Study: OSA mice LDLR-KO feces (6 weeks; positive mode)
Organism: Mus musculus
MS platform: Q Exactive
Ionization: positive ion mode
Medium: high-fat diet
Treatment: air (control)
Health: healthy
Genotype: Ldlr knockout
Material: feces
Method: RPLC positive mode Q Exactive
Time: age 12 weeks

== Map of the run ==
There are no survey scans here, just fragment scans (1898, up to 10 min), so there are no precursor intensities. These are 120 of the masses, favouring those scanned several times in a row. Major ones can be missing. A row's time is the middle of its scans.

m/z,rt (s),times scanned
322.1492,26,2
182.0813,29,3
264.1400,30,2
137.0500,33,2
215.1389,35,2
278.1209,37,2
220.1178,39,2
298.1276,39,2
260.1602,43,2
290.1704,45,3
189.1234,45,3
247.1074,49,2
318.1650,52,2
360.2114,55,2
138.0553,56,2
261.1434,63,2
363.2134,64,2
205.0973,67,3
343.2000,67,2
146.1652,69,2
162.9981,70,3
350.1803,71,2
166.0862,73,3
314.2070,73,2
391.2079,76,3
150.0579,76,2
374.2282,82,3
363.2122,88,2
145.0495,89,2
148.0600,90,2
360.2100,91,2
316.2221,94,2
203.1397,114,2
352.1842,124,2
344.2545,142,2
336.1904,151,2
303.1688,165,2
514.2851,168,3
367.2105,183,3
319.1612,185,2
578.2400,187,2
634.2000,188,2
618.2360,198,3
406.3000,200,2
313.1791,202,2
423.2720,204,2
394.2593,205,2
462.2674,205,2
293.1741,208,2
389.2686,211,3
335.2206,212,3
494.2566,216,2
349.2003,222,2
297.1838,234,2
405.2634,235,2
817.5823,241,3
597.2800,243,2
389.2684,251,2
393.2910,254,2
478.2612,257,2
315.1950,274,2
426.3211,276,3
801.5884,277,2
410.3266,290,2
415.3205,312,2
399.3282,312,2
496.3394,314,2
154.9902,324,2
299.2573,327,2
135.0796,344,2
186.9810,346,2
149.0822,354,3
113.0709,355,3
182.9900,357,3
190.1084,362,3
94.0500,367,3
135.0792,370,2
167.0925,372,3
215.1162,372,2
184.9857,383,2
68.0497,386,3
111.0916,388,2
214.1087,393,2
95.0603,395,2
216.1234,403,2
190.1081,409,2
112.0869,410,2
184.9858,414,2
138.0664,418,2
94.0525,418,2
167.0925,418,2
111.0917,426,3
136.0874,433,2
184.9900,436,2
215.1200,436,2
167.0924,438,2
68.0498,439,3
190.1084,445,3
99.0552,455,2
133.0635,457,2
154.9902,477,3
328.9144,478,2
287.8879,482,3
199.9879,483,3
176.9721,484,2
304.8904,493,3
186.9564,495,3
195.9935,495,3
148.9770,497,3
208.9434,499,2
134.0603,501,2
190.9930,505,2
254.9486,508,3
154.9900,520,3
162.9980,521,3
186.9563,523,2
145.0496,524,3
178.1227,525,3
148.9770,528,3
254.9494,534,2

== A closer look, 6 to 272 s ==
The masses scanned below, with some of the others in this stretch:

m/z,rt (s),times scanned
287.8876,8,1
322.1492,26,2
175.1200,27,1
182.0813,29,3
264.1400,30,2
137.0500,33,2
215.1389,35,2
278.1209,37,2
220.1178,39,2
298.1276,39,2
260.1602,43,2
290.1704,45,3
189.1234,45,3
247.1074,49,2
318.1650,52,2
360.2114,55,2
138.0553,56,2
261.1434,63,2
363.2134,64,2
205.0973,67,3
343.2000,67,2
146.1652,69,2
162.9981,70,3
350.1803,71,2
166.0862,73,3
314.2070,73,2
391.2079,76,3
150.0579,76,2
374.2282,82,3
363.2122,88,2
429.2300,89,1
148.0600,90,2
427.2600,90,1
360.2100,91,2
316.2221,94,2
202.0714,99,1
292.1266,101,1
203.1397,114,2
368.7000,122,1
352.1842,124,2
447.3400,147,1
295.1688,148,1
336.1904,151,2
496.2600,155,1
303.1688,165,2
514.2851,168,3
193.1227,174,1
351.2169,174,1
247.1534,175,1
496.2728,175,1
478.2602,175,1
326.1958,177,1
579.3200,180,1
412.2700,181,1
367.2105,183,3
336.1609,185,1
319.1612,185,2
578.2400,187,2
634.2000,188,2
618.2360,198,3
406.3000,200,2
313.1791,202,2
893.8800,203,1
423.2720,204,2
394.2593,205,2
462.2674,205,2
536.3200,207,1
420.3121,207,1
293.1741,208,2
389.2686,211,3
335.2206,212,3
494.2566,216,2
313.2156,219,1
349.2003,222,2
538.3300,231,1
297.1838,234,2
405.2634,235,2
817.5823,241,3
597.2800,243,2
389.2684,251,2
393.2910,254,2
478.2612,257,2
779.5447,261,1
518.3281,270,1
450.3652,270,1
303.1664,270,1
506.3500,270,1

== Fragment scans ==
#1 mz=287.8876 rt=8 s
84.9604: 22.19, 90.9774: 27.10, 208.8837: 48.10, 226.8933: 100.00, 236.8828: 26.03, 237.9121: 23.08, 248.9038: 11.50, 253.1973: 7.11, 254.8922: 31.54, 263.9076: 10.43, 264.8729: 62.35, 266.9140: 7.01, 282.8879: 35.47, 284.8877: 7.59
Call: Likely inorganic or metal-containing ion.

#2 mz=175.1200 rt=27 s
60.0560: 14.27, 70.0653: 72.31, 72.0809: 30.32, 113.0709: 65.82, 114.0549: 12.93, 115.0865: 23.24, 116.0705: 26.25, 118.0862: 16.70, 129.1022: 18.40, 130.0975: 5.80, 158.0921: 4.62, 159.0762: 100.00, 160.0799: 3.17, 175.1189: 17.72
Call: Likely Arginine, NC(N)=NCCCC(N)C(=O)O (C6H14N4O2, [M+H]+).
Ranked candidates for C6H14N4O2 [M+H]+: 0.89 Arginine, NC(N)=NCCCC(N)C(=O)O; 0.11 something else
Peak assignments: 175.1189 C6H15N4O2+ (precursor); 158.0921 C6H12N3O2+ loss of NH3; 130.0975 C5H12N3O+ loss of CH3NO; 118.0862 C5H12NO2+ from *CCCC(N)C(=O)O; 116.0705 C5H10NO2+ from *CCCC(N)C(=O)O; 115.0865 C5H11N2O+ loss of CH4N2O; 114.0549 C5H8NO2+ loss of CH7N3; 113.0709 C5H9N2O+ loss of CH6N2O; 72.0809 C4H10N+ loss of C2H5N3O2; 70.0653 C4H8N+ loss of C2H7N3O2

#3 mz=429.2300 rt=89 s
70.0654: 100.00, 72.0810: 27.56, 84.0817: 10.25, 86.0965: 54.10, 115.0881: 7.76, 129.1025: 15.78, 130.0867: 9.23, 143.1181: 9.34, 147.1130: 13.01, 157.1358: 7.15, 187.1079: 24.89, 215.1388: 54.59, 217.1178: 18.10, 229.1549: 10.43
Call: Fragments with one fitting formula: 130.0867 C6H12NO2+, 86.0965 C5H12N+, 84.0817 C5H10N+, 72.0810 C4H10N+, 70.0654 C4H8N+.

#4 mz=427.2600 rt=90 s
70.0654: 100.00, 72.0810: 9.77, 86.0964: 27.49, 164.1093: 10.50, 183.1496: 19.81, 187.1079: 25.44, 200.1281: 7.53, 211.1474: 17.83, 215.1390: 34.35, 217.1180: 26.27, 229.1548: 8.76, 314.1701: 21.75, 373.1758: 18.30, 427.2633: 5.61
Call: Fragments with one fitting formula: 86.0964 C5H12N+, 72.0810 C4H10N+, 70.0654 C4H8N+.

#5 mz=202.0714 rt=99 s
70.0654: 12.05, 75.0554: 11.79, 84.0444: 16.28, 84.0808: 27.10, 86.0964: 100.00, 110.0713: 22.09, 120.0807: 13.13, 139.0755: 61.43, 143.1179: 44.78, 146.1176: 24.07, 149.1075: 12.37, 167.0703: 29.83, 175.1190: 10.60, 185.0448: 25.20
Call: Tentative composition C8H12NO5+.

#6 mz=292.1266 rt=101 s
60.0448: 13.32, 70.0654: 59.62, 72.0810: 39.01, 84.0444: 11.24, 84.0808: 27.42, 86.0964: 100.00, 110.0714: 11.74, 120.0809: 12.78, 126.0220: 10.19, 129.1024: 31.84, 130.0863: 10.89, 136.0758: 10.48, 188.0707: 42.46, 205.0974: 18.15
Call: [M+H]+ of C14H17N3O4; a weak lead is NC(CO)C(=O)NC(Cc1c[nH]c2ccccc12)C(=O)O or something close to it.
Peak assignments: 205.0974 C11H13N2O2+ loss of C3H5NO2; 188.0707 C11H10NO2+ loss of C3H8N2O2; 136.0758 C8H10NO+ loss of C6H8N2O3; 130.0863 C6H12NO2+ loss of C8H6N2O2; 129.1024 C6H13N2O+ loss of C8H5NO3; 120.0809 C8H10N+ loss of C6H8N2O4; 110.0714 C5H8N3+ loss of C9H10O4; 86.0964 C5H12N+; 84.0808 C5H10N+; 84.0444 C4H6NO+; 72.0810 C4H10N+; 70.0654 C4H8N+; 60.0448 C2H6NO+

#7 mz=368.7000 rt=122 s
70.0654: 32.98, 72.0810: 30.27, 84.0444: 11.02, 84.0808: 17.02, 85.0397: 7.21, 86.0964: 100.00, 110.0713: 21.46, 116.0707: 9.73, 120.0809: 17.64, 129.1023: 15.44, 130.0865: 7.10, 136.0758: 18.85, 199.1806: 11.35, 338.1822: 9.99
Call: Fragments with one fitting formula: 120.0809 C8H10N+, 116.0707 C5H10NO2+, 86.0964 C5H12N+, 85.0397 C3H5N2O+, 84.0808 C5H10N+, 84.0444 C4H6NO+, 72.0810 C4H10N+, 70.0654 C4H8N+.

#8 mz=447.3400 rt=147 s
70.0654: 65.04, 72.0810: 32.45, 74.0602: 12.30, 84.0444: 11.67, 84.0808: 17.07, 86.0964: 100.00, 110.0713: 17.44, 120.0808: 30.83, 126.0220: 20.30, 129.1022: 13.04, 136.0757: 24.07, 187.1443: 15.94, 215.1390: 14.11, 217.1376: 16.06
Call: Fragments with one fitting formula: 120.0808 C8H10N+, 86.0964 C5H12N+, 84.0808 C5H10N+, 84.0444 C4H6NO+, 74.0602 C3H8NO+, 72.0810 C4H10N+, 70.0654 C4H8N+.

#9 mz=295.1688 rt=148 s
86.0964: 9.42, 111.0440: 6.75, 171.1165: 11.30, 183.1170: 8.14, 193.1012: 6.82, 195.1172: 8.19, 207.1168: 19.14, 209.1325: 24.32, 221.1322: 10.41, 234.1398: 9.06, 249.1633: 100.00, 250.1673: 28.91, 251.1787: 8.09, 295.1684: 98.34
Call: The ion is C20H23O2+.
Peak assignments: 295.1684 C20H23O2+ (precursor); 251.1787 C19H23+ loss of CO2; 249.1633 C19H21+ loss of CH2O2; 221.1322 C17H17+ loss of C3H6O2; 209.1325 C16H17+ loss of C4H6O2; 207.1168 C16H15+ loss of C4H8O2; 195.1172 C15H15+ loss of C5H8O2; 193.1012 C15H13+ loss of C5H10O2; 183.1170 C14H15+ loss of C6H8O2; 171.1165 C13H15+ loss of C7H8O2; 111.0440 C6H7O2+ loss of C14H16

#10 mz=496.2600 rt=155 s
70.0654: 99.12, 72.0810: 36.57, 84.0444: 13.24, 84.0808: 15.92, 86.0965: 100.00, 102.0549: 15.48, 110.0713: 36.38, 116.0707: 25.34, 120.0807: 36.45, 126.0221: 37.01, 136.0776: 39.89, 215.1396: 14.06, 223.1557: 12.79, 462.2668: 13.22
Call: Fragments with one fitting formula: 120.0807 C8H10N+, 116.0707 C5H10NO2+, 102.0549 C4H8NO2+, 86.0965 C5H12N+, 84.0808 C5H10N+, 84.0444 C4H6NO+, 72.0810 C4H10N+, 70.0654 C4H8N+.

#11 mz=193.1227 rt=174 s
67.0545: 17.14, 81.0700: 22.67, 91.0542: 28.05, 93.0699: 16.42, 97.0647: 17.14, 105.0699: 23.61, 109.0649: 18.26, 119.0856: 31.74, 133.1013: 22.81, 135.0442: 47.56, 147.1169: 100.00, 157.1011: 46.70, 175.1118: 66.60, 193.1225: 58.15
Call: The ion is C12H17O2+. Possibly formed in the source.
Peak assignments: 193.1225 C12H17O2+ (precursor); 175.1118 C12H15O+ loss of H2O; 157.1011 C12H13+ loss of 2 H2O; 147.1169 C11H15+ loss of CH2O2; 135.0442 C8H7O2+ loss of C4H10; 133.1013 C10H13+ loss of C2H4O2; 119.0856 C9H11+ loss of C3H6O2; 109.0649 C7H9O+ loss of C5H8O; 105.0699 C8H9+ loss of C4H8O2; 97.0647 C6H9O+ loss of C6H8O; 93.0699 C7H9+ loss of C5H8O2; 91.0542 C7H7+ loss of C5H10O2; 81.0700 C6H9+ loss of C6H8O2; 67.0545 C5H7+ loss of C7H10O2

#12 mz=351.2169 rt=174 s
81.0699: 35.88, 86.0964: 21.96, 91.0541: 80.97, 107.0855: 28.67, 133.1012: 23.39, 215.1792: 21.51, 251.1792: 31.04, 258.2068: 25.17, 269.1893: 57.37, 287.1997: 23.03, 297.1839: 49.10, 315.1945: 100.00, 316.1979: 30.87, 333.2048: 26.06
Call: Best formula C20H30O5 as [M+H]+; not identified further.
Peak assignments: 333.2048 C20H29O4+ loss of H2O; 315.1945 C20H27O3+ loss of 2 H2O; 297.1839 C20H25O2+ loss of 3 H2O; 287.1997 C19H27O2+ loss of CH2O2 + H2O; 269.1893 C19H25O+; 251.1792 C19H23+; 215.1792 C16H23+ loss of C4H8O5; 133.1012 C10H13+; 107.0855 C8H11+; 91.0541 C7H7+; 81.0699 C6H9+

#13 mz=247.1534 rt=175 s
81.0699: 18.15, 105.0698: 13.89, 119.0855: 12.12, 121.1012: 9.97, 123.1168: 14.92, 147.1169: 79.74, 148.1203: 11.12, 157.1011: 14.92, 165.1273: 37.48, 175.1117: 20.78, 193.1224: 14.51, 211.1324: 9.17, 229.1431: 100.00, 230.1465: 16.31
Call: Likely formula C12H22O5 ([M+H]+, ion C12H23O5+).
Ranked candidates for C12H22O5 [M+H]+: 0.43 3-hydroxydodecanedioic acid, O=C(O)CCCCCCCCC(O)CC(=O)O; 0.08 6-hydroxydodecanedioic acid, O=C(O)CCCCCC(O)CCCCC(=O)O; 0.05 5-hydroxydodecanedioic acid, O=C(O)CCCCCCC(O)CCCC(=O)O; 0.44 something else
Peak assignments: 229.1431 C12H21O4+ loss of H2O; 211.1324 C12H19O3+ loss of 2 H2O; 193.1224 C12H17O2+ loss of 3 H2O; 175.1117 C12H15O+; 165.1273 C11H17O+; 157.1011 C12H13+; 147.1169 C11H15+; 123.1168 C9H15+ loss of C3H8O5; 121.1012 C9H13+; 119.0855 C9H11+; 105.0698 C8H9+; 81.0699 C6H9+ loss of C6H14O5

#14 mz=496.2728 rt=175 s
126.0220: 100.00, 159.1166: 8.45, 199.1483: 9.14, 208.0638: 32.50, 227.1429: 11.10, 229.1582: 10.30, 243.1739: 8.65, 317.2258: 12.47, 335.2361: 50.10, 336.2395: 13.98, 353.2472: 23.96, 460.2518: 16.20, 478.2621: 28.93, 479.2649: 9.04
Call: The ion is C26H42NO6S+.
Peak assignments: 478.2621 C26H40NO5S+ loss of H2O; 460.2518 C26H38NO4S+ loss of 2 H2O; 353.2472 C24H33O2+; 335.2361 C24H31O+; 317.2258 C24H29+; 243.1739 C17H23O+; 229.1582 C16H21O+; 227.1429 C16H19O+; 208.0638 C7H14NO4S+; 199.1483 C15H19+; 159.1166 C12H15+; 126.0220 C2H8NO3S+

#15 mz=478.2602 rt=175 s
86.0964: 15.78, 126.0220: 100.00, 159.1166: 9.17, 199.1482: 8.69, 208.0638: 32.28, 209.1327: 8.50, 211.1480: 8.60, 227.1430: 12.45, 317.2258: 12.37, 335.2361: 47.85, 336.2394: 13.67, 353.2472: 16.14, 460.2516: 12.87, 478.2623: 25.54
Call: The ion is C26H40NO5S+. Class: Steroids and steroid derivatives. Possibly formed in the source.
Peak assignments: 478.2623 C26H40NO5S+ (precursor); 460.2516 C26H38NO4S+ loss of H2O; 353.2472 C24H33O2+ loss of C2H7NO3S; 335.2361 C24H31O+; 317.2258 C24H29+; 227.1430 C16H19O+; 211.1480 C16H19+; 209.1327 C16H17+; 208.0638 C7H14NO4S+; 199.1482 C15H19+; 159.1166 C12H15+; 126.0220 C2H8NO3S+; 86.0964 C5H12N+

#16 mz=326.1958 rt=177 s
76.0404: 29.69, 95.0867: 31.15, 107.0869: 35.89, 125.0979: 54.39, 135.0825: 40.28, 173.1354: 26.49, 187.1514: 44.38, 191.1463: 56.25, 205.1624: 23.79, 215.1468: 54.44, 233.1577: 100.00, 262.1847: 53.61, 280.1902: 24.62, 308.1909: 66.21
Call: Tentative composition C17H28NO5+. The call may need more than this one scan. Some main peaks are unassigned, so the spectrum may be mixed.

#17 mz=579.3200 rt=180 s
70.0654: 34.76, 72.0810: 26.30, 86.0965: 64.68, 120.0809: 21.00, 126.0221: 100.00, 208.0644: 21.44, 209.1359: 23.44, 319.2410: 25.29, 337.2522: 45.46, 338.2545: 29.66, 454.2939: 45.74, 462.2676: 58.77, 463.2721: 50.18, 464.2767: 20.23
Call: Fragments with one fitting formula: 120.0809 C8H10N+, 86.0965 C5H12N+, 72.0810 C4H10N+, 70.0654 C4H8N+.

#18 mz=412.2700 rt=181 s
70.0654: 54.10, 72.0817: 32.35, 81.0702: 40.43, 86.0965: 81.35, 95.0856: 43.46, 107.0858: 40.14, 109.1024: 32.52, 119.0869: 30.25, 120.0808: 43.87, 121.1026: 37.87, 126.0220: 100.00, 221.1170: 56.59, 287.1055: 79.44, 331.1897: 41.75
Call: Fragments with one fitting formula: 120.0808 C8H10N+, 107.0858 C8H11+, 95.0856 C7H11+, 86.0965 C5H12N+, 81.0702 C6H9+, 72.0817 C4H10N+, 70.0654 C4H8N+.

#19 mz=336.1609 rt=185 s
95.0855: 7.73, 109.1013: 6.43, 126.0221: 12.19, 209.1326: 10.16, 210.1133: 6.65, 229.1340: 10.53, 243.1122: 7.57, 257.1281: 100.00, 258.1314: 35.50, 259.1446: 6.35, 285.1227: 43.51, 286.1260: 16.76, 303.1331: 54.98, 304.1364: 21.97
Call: Likely metal adduct ion.

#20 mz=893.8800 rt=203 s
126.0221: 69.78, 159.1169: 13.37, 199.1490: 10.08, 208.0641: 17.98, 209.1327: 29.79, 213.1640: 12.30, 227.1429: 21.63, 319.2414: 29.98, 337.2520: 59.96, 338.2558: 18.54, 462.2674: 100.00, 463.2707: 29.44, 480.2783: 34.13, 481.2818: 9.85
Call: Fragments with one fitting formula: 159.1169 C12H15+.

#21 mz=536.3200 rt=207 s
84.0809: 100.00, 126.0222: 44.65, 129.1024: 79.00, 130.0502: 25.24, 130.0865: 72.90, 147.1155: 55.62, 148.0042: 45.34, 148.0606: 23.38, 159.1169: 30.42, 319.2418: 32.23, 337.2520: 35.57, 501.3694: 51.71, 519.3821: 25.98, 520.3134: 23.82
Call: Fragments with one fitting formula: 159.1169 C12H15+, 130.0502 C5H8NO3+, 84.0809 C5H10N+.

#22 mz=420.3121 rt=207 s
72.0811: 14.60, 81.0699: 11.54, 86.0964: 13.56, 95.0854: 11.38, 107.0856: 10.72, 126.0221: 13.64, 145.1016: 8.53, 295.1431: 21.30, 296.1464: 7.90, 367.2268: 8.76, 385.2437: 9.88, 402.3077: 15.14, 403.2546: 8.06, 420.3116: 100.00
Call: Tentative composition C25H42NO4+.

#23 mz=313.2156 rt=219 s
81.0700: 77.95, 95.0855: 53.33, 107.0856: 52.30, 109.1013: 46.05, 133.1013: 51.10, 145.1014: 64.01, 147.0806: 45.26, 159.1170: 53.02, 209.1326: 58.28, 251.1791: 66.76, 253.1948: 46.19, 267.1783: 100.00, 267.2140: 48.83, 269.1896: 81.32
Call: Neutral losses: C2H4O2 to 253.1948. Fragments with one fitting formula: 159.1170 C12H15+, 145.1014 C11H13+, 133.1013 C10H13+, 109.1013 C8H13+, 107.0856 C8H11+, 95.0855 C7H11+, 81.0700 C6H9+.

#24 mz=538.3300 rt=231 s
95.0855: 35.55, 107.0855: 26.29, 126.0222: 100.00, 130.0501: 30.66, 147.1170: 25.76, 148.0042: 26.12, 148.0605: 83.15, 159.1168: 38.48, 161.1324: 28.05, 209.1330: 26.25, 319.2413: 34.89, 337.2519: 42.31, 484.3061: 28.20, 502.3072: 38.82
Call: Neutral losses: 2 H2O to 502.3072. Fragments with one fitting formula: 161.1324 C12H17+, 159.1168 C12H15+, 147.1170 C11H15+, 130.0501 C5H8NO3+, 107.0855 C8H11+, 95.0855 C7H11+. Candidate ion formulas, none certain: C29H49NO6P+, score 0.27; C28H48N3O5S+, score 0.09.

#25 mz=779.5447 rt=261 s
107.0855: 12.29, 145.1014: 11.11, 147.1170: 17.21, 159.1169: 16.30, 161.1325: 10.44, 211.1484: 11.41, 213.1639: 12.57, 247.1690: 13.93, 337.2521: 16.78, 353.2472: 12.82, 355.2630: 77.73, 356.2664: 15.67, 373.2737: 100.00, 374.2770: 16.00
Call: Fragments with one fitting formula: 161.1325 C12H17+, 159.1169 C12H15+, 147.1170 C11H15+, 145.1014 C11H13+, 107.0855 C8H11+.

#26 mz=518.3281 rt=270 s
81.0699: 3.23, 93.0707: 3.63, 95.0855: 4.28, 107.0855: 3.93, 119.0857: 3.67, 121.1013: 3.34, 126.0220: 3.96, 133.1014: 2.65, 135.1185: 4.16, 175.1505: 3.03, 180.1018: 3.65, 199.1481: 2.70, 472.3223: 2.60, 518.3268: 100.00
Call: Tentative composition C30H48NO4S+. This scan alone may not settle the call.
Peak assignments: 518.3268 C30H48NO4S+ (precursor); 472.3223 C29H46NO2S+ loss of CH2O2; 199.1481 C15H19+; 180.1018 C10H14NO2+; 175.1505 C10H23S+; 133.1014 C10H13+; 126.0220 C2H8NO3S+; 121.1013 C9H13+; 119.0857 C9H11+; 107.0855 C8H11+; 95.0855 C7H11+; 93.0707 C7H9+; 81.0699 C6H9+

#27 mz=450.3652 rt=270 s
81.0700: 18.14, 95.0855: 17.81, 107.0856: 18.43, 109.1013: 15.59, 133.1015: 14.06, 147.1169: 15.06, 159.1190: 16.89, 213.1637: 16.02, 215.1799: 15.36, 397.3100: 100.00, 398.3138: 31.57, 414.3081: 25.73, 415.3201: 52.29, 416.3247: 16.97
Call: Fragments with one fitting formula: 147.1169 C11H15+, 133.1015 C10H13+, 109.1013 C8H13+, 107.0856 C8H11+, 95.0855 C7H11+, 81.0700 C6H9+.

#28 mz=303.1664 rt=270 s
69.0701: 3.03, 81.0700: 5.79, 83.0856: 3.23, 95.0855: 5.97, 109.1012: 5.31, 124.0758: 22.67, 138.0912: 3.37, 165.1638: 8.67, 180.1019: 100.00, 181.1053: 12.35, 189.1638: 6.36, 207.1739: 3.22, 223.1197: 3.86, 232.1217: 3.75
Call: Fragments with one fitting formula: 165.1638 C12H21+, 109.1012 C8H13+, 95.0855 C7H11+, 81.0700 C6H9+.

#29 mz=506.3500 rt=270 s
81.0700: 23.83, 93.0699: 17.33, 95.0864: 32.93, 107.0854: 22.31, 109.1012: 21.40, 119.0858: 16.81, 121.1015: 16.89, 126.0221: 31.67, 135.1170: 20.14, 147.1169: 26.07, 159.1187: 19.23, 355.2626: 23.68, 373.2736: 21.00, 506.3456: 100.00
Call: Tentative composition C29H48NO6+.
Peak assignments: 506.3456 C29H48NO6+ (precursor); 373.2736 C24H37O3+ loss of C5H11NO3; 355.2626 C24H35O2+ loss of C5H13NO4; 147.1169 C11H15+; 135.1170 C10H15+; 121.1015 C9H13+; 119.0858 C9H11+; 109.1012 C8H13+; 107.0854 C8H11+; 95.0864 C7H11+; 93.0699 C7H9+; 81.0700 C6H9+

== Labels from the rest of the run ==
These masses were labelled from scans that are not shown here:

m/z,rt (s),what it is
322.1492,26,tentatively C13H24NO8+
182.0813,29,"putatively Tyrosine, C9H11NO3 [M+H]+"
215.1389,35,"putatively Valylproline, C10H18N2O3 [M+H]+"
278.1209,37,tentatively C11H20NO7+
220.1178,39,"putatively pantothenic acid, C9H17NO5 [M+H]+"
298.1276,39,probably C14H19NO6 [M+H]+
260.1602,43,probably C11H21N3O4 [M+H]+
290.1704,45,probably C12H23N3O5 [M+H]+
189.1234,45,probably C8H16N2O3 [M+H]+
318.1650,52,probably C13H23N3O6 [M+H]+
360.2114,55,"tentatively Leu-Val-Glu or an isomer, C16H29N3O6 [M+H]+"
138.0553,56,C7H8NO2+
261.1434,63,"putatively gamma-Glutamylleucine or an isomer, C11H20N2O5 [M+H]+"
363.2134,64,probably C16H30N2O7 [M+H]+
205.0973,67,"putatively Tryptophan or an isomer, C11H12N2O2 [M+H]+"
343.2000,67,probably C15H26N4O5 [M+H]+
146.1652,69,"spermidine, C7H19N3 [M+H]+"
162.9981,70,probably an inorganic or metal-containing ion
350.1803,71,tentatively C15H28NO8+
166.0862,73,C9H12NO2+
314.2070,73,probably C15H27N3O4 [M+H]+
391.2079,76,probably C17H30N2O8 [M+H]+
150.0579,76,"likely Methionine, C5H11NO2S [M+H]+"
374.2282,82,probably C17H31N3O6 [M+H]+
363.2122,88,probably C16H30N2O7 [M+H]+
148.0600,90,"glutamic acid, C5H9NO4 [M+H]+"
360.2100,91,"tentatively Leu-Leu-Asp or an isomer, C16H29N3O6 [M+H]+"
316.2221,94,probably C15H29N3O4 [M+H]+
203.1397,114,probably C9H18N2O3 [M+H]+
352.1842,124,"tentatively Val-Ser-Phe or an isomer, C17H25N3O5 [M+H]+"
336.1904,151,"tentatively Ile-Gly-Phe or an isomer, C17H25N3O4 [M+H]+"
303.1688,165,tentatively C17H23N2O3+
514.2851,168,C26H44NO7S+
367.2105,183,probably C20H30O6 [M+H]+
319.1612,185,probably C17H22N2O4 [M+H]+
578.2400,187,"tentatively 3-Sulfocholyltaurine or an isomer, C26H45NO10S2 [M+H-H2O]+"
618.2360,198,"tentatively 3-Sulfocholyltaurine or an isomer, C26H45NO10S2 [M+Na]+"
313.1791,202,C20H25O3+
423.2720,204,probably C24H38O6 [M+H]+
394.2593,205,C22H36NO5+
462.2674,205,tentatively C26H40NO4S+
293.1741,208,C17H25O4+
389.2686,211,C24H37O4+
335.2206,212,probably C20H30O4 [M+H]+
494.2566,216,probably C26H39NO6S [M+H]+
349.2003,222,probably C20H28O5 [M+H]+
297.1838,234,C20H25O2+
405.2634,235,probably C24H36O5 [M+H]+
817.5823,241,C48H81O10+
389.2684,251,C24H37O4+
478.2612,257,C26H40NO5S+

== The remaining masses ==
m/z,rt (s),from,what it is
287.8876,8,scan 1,probably an inorganic or metal-containing ion
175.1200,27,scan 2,"likely Arginine, C6H14N4O2 [M+H]+"
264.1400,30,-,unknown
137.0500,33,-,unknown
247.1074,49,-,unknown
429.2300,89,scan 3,unknown
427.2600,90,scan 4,unknown
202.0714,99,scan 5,tentatively C8H12NO5+
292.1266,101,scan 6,"tentatively NC(CO)C(=O)NC(Cc1c[nH]c2ccccc12)C(=O)O or an isomer, C14H17N3O4 [M+H]+"
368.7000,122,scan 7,unknown
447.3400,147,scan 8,unknown
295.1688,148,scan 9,C20H23O2+
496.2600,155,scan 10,unknown
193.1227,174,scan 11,C12H17O2+
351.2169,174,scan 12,probably C20H30O5 [M+H]+
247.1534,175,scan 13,probably C12H22O5 [M+H]+
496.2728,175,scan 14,C26H42NO6S+
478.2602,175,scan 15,C26H40NO5S+
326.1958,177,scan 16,tentatively C17H28NO5+ (the spectrum may be mixed)
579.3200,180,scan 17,unknown
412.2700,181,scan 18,unknown
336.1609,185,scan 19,probably a metal adduct ion
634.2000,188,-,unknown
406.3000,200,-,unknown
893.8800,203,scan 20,unknown
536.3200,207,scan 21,unknown
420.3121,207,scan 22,tentatively C25H42NO4+
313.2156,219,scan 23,unknown
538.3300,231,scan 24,unknown
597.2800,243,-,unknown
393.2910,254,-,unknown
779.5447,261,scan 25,unknown
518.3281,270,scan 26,tentatively C30H48NO4S+
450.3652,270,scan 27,unknown
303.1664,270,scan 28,unknown
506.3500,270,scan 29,tentatively C29H48NO6+